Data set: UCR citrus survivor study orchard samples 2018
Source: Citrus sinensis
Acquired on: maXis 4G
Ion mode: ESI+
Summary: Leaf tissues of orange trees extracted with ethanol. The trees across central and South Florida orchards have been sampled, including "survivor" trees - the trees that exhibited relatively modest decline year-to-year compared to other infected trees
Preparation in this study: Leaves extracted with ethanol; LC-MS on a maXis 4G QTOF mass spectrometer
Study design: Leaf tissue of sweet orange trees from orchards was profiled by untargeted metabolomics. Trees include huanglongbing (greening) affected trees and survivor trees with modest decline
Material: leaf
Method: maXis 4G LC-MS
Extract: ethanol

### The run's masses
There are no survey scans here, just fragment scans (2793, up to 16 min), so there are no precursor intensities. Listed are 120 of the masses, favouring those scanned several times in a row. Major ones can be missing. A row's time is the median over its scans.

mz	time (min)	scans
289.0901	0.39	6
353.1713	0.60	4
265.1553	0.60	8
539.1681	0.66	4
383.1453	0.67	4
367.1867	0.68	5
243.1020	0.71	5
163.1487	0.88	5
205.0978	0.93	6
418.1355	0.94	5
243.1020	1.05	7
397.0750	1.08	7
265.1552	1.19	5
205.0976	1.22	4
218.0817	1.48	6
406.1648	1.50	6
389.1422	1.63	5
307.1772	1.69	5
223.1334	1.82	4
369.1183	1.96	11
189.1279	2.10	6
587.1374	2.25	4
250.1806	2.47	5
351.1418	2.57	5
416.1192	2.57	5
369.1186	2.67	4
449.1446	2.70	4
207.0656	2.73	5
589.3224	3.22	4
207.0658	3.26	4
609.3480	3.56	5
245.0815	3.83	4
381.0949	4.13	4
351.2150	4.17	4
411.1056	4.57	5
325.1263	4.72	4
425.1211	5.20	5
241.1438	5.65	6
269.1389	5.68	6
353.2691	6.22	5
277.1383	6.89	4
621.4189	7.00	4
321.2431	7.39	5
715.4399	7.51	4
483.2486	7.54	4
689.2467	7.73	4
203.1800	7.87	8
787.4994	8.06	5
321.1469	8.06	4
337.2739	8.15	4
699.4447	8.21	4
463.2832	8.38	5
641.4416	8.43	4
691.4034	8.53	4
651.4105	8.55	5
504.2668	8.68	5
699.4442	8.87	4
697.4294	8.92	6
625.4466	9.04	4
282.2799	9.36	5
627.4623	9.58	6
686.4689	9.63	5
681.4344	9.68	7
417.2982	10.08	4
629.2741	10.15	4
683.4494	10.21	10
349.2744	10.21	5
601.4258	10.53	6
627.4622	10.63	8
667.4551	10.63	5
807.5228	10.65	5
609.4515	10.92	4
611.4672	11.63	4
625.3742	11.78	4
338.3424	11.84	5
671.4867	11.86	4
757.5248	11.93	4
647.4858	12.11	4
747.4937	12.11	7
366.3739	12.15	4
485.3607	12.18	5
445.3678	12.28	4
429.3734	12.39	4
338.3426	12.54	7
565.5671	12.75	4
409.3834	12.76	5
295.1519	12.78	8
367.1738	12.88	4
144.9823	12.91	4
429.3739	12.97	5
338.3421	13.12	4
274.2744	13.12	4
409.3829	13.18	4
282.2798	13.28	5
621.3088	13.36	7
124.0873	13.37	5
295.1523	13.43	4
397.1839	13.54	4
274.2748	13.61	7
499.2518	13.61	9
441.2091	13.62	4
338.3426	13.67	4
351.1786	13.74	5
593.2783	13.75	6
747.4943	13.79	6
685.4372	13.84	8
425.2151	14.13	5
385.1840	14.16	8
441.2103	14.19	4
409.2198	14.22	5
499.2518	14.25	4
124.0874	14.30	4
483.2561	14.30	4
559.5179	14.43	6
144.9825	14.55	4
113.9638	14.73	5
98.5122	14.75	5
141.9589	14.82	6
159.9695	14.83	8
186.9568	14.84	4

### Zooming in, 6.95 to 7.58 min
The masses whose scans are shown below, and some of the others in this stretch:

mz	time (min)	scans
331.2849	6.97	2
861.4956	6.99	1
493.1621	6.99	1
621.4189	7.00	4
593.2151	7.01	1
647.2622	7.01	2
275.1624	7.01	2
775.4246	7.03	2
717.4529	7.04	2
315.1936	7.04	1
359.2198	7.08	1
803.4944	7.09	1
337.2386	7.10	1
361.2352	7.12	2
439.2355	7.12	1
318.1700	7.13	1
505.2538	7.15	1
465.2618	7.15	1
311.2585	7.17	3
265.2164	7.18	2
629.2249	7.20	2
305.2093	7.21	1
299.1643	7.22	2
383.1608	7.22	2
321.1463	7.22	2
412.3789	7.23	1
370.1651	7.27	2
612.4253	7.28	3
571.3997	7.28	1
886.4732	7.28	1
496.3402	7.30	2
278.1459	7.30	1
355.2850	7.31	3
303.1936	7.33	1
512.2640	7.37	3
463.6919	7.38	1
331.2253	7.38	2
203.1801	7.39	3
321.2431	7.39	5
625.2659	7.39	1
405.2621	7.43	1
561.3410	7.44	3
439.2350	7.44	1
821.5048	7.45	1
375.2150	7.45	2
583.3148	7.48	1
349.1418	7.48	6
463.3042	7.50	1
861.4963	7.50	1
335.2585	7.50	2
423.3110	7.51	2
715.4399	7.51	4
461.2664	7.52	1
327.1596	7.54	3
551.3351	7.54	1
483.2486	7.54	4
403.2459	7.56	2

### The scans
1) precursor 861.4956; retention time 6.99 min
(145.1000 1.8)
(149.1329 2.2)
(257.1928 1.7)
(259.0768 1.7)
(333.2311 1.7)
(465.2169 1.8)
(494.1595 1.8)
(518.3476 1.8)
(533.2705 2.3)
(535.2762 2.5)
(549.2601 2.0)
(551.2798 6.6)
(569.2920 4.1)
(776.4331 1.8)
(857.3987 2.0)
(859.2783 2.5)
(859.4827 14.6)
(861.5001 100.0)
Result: Fragments with one fitting formula: 149.1329 C11H17+.

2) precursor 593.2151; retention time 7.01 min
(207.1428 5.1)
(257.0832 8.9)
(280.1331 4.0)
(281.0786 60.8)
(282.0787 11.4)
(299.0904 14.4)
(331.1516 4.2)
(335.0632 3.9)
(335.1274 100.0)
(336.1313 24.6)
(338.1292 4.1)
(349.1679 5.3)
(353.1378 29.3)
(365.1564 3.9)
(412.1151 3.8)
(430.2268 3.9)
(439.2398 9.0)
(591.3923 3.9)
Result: C34H34NaO8+; most likely C34H34O8 as [M+Na]+. No structure assigned. (p = 0.90). Likely class: Coumarins and derivatives.
Fragment ions: m/z 335.1274 C21H19O4+ | m/z 331.1516 C17H24NaO5+ | m/z 281.0786 C15H14NaO4+

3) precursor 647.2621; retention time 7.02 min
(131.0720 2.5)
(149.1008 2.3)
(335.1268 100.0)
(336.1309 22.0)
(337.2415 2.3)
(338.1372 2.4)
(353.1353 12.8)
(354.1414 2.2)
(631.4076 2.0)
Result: Ion formula C38H40NaO8+; adduct and structure open. (p = 0.97).
Fragment ions: m/z 353.1353 C19H22NaO5+

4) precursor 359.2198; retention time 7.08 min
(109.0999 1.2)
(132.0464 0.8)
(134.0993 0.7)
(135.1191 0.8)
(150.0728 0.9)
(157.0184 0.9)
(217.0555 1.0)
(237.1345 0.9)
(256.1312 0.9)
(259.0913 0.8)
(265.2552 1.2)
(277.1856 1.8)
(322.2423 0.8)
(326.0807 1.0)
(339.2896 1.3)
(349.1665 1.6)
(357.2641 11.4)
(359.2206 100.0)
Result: Ion formula probably C20H32NaO4+. A better scan would help confirm this.

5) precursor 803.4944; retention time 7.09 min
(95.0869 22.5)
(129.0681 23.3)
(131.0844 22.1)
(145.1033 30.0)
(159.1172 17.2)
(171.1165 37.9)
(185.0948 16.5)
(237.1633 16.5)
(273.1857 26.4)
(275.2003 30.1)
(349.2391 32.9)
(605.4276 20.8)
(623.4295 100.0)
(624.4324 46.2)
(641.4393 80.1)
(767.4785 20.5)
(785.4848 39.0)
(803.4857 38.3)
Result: Neutral losses: H2O to 785.4848, C6H10O5 to 641.4393, C6H12O6 to 623.4295. Fragments with one fitting formula: 171.1165 C13H15+, 159.1172 C12H15+.

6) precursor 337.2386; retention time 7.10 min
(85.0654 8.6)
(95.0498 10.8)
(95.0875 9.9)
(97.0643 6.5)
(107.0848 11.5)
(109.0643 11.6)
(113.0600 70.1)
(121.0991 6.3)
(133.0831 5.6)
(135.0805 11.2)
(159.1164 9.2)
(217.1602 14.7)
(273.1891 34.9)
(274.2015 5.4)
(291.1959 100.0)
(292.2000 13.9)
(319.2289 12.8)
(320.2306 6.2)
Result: C20H33O4+; most likely C20H32O4 as [M+H]+. No structure assigned. (p = 0.71).
Fragment ions: m/z 291.1959 C18H27O3+ loss of C2H6O | m/z 159.1164 C12H15+ | m/z 135.0805 C9H11O+ | m/z 113.0600 C6H9O2+ | m/z 109.0643 C7H9O+ | m/z 107.0848 C8H11+ | m/z 97.0643 C6H9O+ | m/z 95.0498 C6H7O+ | m/z 85.0654 C5H9O+

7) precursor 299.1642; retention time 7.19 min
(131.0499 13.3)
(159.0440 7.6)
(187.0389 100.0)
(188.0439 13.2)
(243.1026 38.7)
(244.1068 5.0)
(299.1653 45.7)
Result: Ion formula C19H23O3+; adduct and structure open. (p = 1.00).
Fragment ions: m/z 299.1653 C19H23O3+ precursor | m/z 243.1026 C15H15O3+ loss of C4H8 | m/z 187.0389 C11H7O3+ | m/z 159.0440 C10H7O2+ | m/z 131.0499 C9H7O+

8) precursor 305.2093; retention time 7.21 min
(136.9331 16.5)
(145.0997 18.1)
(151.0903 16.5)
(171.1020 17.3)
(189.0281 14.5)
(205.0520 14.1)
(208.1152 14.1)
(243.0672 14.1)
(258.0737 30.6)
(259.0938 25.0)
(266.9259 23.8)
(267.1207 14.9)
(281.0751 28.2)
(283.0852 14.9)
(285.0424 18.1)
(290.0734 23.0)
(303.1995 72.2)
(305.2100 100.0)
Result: Fragments with one fitting formula: 171.1020 C9H15O3+.

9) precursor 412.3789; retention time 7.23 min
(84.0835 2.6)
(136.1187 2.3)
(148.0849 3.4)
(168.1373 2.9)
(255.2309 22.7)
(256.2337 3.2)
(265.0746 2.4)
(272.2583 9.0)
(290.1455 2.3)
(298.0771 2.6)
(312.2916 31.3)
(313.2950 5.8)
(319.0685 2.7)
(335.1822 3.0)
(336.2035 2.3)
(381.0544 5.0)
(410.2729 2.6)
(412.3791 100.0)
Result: Ion formula C25H50NO3+; adduct and structure open.

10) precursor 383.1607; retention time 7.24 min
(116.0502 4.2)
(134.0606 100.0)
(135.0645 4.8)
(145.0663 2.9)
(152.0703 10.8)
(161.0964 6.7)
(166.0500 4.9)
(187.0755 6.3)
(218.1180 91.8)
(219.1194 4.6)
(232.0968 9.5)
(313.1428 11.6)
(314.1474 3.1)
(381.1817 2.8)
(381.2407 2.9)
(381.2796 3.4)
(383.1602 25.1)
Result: C21H23N2O5+; most likely C21H22N2O5 as [M+H]+. No structure assigned. (p = 0.93).
Fragment ions: m/z 383.1602 C21H23N2O5+ precursor | m/z 313.1428 C19H21O4+ loss of C2H2N2O | m/z 232.0968 C13H14NO3+ | m/z 218.1180 C13H16NO2+ | m/z 187.0755 C12H11O2+ | m/z 166.0500 C8H8NO3+ | m/z 161.0964 C11H13O+ | m/z 152.0703 C8H10NO2+ | m/z 134.0606 C8H8NO+ | m/z 116.0502 C8H6N+

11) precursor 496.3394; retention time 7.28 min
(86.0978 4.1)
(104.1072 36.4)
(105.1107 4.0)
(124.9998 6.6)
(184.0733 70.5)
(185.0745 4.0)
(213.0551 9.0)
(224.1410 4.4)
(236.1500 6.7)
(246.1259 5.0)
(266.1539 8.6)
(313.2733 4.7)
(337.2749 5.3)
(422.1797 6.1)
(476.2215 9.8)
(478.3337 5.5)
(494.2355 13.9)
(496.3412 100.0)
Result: LPC 16:0, C24H50NO7P, [M+H]+; lysophosphatidylcholine by its class-specific fragments. The spectrum gives chain length, not branching or attachment site.
Fragment ions: m/z 496.3412 C24H51NO7P+ precursor | m/z 337.2749 C21H37O3+ | m/z 313.2733 C19H37O3+ | m/z 246.1259 C11H21NO3P+ | m/z 224.1410 C9H23NO3P+ | m/z 184.0733 C5H15NO4P+ | m/z 124.9998 C2H6O4P+ | m/z 104.1072 C5H14NO+

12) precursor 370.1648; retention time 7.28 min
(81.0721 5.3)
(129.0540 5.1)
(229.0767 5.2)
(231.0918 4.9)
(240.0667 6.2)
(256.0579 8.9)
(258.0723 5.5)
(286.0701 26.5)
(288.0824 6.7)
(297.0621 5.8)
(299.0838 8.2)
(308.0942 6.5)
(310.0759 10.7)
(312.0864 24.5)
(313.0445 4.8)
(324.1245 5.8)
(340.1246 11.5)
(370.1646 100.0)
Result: Ion formula probably C21H24NO5+.

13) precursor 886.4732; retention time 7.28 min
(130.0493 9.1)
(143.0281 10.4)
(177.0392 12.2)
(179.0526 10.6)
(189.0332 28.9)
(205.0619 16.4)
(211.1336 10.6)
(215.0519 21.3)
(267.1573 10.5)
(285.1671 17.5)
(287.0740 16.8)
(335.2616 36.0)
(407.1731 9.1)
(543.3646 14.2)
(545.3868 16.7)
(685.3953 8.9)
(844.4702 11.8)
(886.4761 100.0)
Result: Fragments with one fitting formula: 130.0493 C5H8NO3+.

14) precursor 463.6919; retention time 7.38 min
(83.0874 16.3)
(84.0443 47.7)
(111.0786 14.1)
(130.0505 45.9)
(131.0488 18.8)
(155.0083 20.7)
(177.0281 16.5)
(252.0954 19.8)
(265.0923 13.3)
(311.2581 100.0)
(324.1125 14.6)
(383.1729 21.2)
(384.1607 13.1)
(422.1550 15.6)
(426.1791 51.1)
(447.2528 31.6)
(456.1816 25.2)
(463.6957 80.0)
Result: Fragments with one fitting formula: 130.0505 C5H8NO3+, 84.0443 C4H6NO+. Often a marker: 84.0443 (glutamate or glutamine fragment); isomers are possible.

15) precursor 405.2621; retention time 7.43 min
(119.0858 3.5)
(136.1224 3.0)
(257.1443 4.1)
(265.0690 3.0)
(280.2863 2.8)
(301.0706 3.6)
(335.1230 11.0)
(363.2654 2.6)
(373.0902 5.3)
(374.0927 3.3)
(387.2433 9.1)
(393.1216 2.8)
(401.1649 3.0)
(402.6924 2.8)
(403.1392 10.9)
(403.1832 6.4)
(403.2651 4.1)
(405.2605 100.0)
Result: Ion formula probably C22H38NaO5+. A better scan would help confirm this.

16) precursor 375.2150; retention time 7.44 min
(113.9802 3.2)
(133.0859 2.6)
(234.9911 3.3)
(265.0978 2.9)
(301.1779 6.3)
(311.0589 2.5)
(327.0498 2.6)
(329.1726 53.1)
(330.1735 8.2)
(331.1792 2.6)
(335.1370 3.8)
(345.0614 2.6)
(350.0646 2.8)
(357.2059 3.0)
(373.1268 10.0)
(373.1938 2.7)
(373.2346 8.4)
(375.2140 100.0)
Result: Ion formula C20H32NaO5+; adduct and structure open. (p = 0.98).
Fragment ions: m/z 375.2140 C20H32NaO5+ precursor | m/z 329.1726 C18H26NaO4+ loss of C2H6O | m/z 301.1779 C17H26NaO3+ loss of C3H6O2

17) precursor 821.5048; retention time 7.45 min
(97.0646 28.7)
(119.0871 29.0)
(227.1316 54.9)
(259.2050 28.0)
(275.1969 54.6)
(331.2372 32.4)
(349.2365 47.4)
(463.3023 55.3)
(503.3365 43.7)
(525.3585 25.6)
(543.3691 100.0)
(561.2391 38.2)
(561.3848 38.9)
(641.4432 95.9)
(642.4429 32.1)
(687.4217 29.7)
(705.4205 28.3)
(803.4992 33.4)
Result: Neutral losses: C6H12O6 to 641.4432. Fragments with one fitting formula: 97.0646 C6H9O+.

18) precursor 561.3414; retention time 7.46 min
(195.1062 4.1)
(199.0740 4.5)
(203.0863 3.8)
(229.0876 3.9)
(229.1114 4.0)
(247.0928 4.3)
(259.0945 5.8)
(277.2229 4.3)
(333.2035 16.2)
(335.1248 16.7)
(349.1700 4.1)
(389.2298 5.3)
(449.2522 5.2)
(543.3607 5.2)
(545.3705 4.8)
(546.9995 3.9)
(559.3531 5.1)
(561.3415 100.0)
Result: Ion formula probably C30H50NaO8+. A better scan would help confirm this.

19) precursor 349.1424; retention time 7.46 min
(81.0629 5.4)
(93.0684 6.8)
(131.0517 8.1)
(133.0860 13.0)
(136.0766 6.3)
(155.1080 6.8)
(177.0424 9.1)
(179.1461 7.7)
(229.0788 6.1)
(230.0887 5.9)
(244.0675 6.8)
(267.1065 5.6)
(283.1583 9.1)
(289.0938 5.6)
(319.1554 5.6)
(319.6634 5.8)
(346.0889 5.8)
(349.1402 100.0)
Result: Ion formula probably C20H22NaO4+. A better scan would help confirm this.

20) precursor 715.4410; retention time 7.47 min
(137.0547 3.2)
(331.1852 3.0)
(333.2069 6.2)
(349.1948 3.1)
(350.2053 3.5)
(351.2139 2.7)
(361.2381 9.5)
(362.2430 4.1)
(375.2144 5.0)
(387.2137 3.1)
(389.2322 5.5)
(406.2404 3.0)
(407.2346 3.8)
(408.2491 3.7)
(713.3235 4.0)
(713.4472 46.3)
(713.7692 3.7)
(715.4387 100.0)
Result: Ion formula probably C39H64NaO10+.

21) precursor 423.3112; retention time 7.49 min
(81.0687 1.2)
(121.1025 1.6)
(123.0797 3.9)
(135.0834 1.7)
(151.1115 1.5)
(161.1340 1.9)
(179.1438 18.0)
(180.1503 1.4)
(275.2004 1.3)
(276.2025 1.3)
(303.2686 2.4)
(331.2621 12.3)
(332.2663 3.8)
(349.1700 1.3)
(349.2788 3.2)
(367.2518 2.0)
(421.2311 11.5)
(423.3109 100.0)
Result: Ion formula probably C25H43O5+. (p = 0.83).
Fragment ions: m/z 423.3109 C25H43O5+ precursor | m/z 331.2621 C22H35O2+ loss of C3H8O3 | m/z 303.2686 C21H35O+ | m/z 275.2004 C18H27O2+ | m/z 179.1438 C12H19O+ | m/z 151.1115 C10H15O+ | m/z 123.0797 C8H11O+

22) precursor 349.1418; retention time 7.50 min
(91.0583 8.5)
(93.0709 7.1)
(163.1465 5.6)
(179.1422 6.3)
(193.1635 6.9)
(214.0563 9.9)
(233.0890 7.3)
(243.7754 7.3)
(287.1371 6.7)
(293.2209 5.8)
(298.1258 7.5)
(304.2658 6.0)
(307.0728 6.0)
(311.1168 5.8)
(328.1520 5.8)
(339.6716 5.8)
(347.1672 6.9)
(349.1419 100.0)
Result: Ion formula probably C20H22NaO4+. A better scan would help confirm this.

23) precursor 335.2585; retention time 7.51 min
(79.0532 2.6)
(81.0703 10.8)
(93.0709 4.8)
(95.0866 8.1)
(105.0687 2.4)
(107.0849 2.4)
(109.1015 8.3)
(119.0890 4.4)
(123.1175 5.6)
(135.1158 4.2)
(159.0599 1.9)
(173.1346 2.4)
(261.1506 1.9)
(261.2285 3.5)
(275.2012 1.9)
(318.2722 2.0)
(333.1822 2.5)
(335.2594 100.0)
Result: Ion formula C21H35O3+; adduct and structure open. May be an in-source fragment.

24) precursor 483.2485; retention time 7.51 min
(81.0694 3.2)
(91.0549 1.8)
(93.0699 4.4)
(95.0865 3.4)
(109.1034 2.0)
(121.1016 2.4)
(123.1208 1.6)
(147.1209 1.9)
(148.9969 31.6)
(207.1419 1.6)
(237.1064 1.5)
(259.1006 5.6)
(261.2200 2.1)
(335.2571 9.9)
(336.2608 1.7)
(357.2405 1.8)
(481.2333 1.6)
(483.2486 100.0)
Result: C23H41NaO7P+; most likely C23H41O7P as [M+Na]+. No structure assigned. (p = 0.89). Likely class: Glycerophospholipids. Another ion of the same compound would help confirm this.
Fragment ions: m/z 483.2486 C23H41NaO7P+ precursor | m/z 261.2200 C16H30NaO+ | m/z 148.9969 C2H7NaO4P+ | m/z 121.1016 C9H13+ | m/z 95.0865 C7H11+ | m/z 93.0699 C7H9+ | m/z 91.0549 C7H7+ | m/z 81.0694 C6H9+

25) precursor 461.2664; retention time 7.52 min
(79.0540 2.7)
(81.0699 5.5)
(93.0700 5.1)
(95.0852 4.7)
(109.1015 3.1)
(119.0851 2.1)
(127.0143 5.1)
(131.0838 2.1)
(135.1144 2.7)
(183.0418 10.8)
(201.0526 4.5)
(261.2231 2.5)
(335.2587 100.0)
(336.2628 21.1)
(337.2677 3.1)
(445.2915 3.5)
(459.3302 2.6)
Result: Comes out with scan 24, and together they fit one molecule, C23H41O7P, as [M+Na]+ there and [M+H]+ here. That would make the ion C23H42O7P+.
Fragment ions: m/z 335.2587 C21H35O3+ | m/z 201.0526 C5H14O6P+ | m/z 183.0418 C5H12O5P+ | m/z 95.0852 C7H11+ | m/z 93.0700 C7H9+ | m/z 81.0699 C6H9+
Chance of each structure for C23H41O7P [M+H]+: CCC=CCC=CCC=CCCCCCCCC(=O)OCC(O)COP(=O)(O)OCC: 0.44 | CCC=CCC=CCC=CCCCCCCCC(=O)OC(CO)COP(=O)(O)OCC (in silico): 0.04 | not listed: 0.52

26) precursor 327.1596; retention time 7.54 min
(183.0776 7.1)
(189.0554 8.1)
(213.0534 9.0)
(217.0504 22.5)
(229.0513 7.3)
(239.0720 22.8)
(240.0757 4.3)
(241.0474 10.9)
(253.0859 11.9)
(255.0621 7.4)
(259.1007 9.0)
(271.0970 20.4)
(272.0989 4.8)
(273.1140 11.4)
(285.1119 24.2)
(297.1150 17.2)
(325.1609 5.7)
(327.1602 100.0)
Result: Ion formula C20H23O4+; adduct and structure open. A better scan would help confirm this.

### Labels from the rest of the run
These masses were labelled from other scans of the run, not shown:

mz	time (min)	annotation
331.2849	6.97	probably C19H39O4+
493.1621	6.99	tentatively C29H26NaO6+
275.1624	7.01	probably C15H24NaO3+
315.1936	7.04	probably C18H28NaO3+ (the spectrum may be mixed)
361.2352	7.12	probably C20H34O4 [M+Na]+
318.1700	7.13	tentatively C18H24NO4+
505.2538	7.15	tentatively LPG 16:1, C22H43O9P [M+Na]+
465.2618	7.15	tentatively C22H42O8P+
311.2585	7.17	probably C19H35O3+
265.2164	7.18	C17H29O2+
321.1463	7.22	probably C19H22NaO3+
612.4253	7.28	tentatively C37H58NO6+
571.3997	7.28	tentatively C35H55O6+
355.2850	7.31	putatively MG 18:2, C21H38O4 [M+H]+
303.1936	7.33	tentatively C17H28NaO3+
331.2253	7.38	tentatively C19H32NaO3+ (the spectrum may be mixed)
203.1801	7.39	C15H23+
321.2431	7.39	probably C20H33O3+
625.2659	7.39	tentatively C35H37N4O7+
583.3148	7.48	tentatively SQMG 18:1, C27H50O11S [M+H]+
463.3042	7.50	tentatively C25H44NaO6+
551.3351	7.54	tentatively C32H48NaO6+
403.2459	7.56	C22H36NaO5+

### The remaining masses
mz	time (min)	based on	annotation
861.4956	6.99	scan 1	no label
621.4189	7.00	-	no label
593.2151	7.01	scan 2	probably C34H34O8 [M+Na]+
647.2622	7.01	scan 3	C38H40NaO8+
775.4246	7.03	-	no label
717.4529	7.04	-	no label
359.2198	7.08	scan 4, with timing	probably [M+Na]+ of the molecule that gives 337.2386 (C20H32O4)
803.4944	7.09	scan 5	no label
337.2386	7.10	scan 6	probably C20H32O4 [M+H]+
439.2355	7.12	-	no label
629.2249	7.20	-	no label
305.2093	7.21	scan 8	no label
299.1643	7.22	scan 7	C19H23O3+
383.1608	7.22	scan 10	probably C21H22N2O5 [M+H]+
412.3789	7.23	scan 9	probably C25H50NO3+
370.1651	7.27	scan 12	tentatively C21H24NO5+
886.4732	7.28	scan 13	no label
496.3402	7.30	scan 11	LPC 16:0, C24H50NO7P [M+H]+
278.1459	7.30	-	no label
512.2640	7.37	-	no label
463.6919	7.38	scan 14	no label
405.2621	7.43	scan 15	tentatively C22H38NaO5+
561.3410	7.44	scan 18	tentatively C30H50NaO8+
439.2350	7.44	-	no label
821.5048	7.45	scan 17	no label
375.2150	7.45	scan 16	C20H32NaO5+
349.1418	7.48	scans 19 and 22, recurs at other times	tentatively C20H22NaO4+ (perhaps background, or a peak's tail)
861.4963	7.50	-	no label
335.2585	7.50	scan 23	probably C21H35O3+
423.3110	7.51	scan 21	tentatively C25H43O5+
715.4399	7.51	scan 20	tentatively C39H64NaO10+
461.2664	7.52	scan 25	probably C23H41O7P [M+H]+
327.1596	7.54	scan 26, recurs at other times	probably C20H23O4+ (perhaps background, or a peak's tail)
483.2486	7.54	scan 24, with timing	probably [M+Na]+ of the molecule that gives 461.2664 (C23H41O7P)

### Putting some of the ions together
- At 7.10 min, 2 masses probably come from one molecule, C20H32O4: 337.2386 [M+H]+ and 359.2198 [M+Na]+.
- At 7.52 min, 2 masses probably come from one molecule, C23H41O7P: 461.2664 [M+H]+ and 483.2486 [M+Na]+.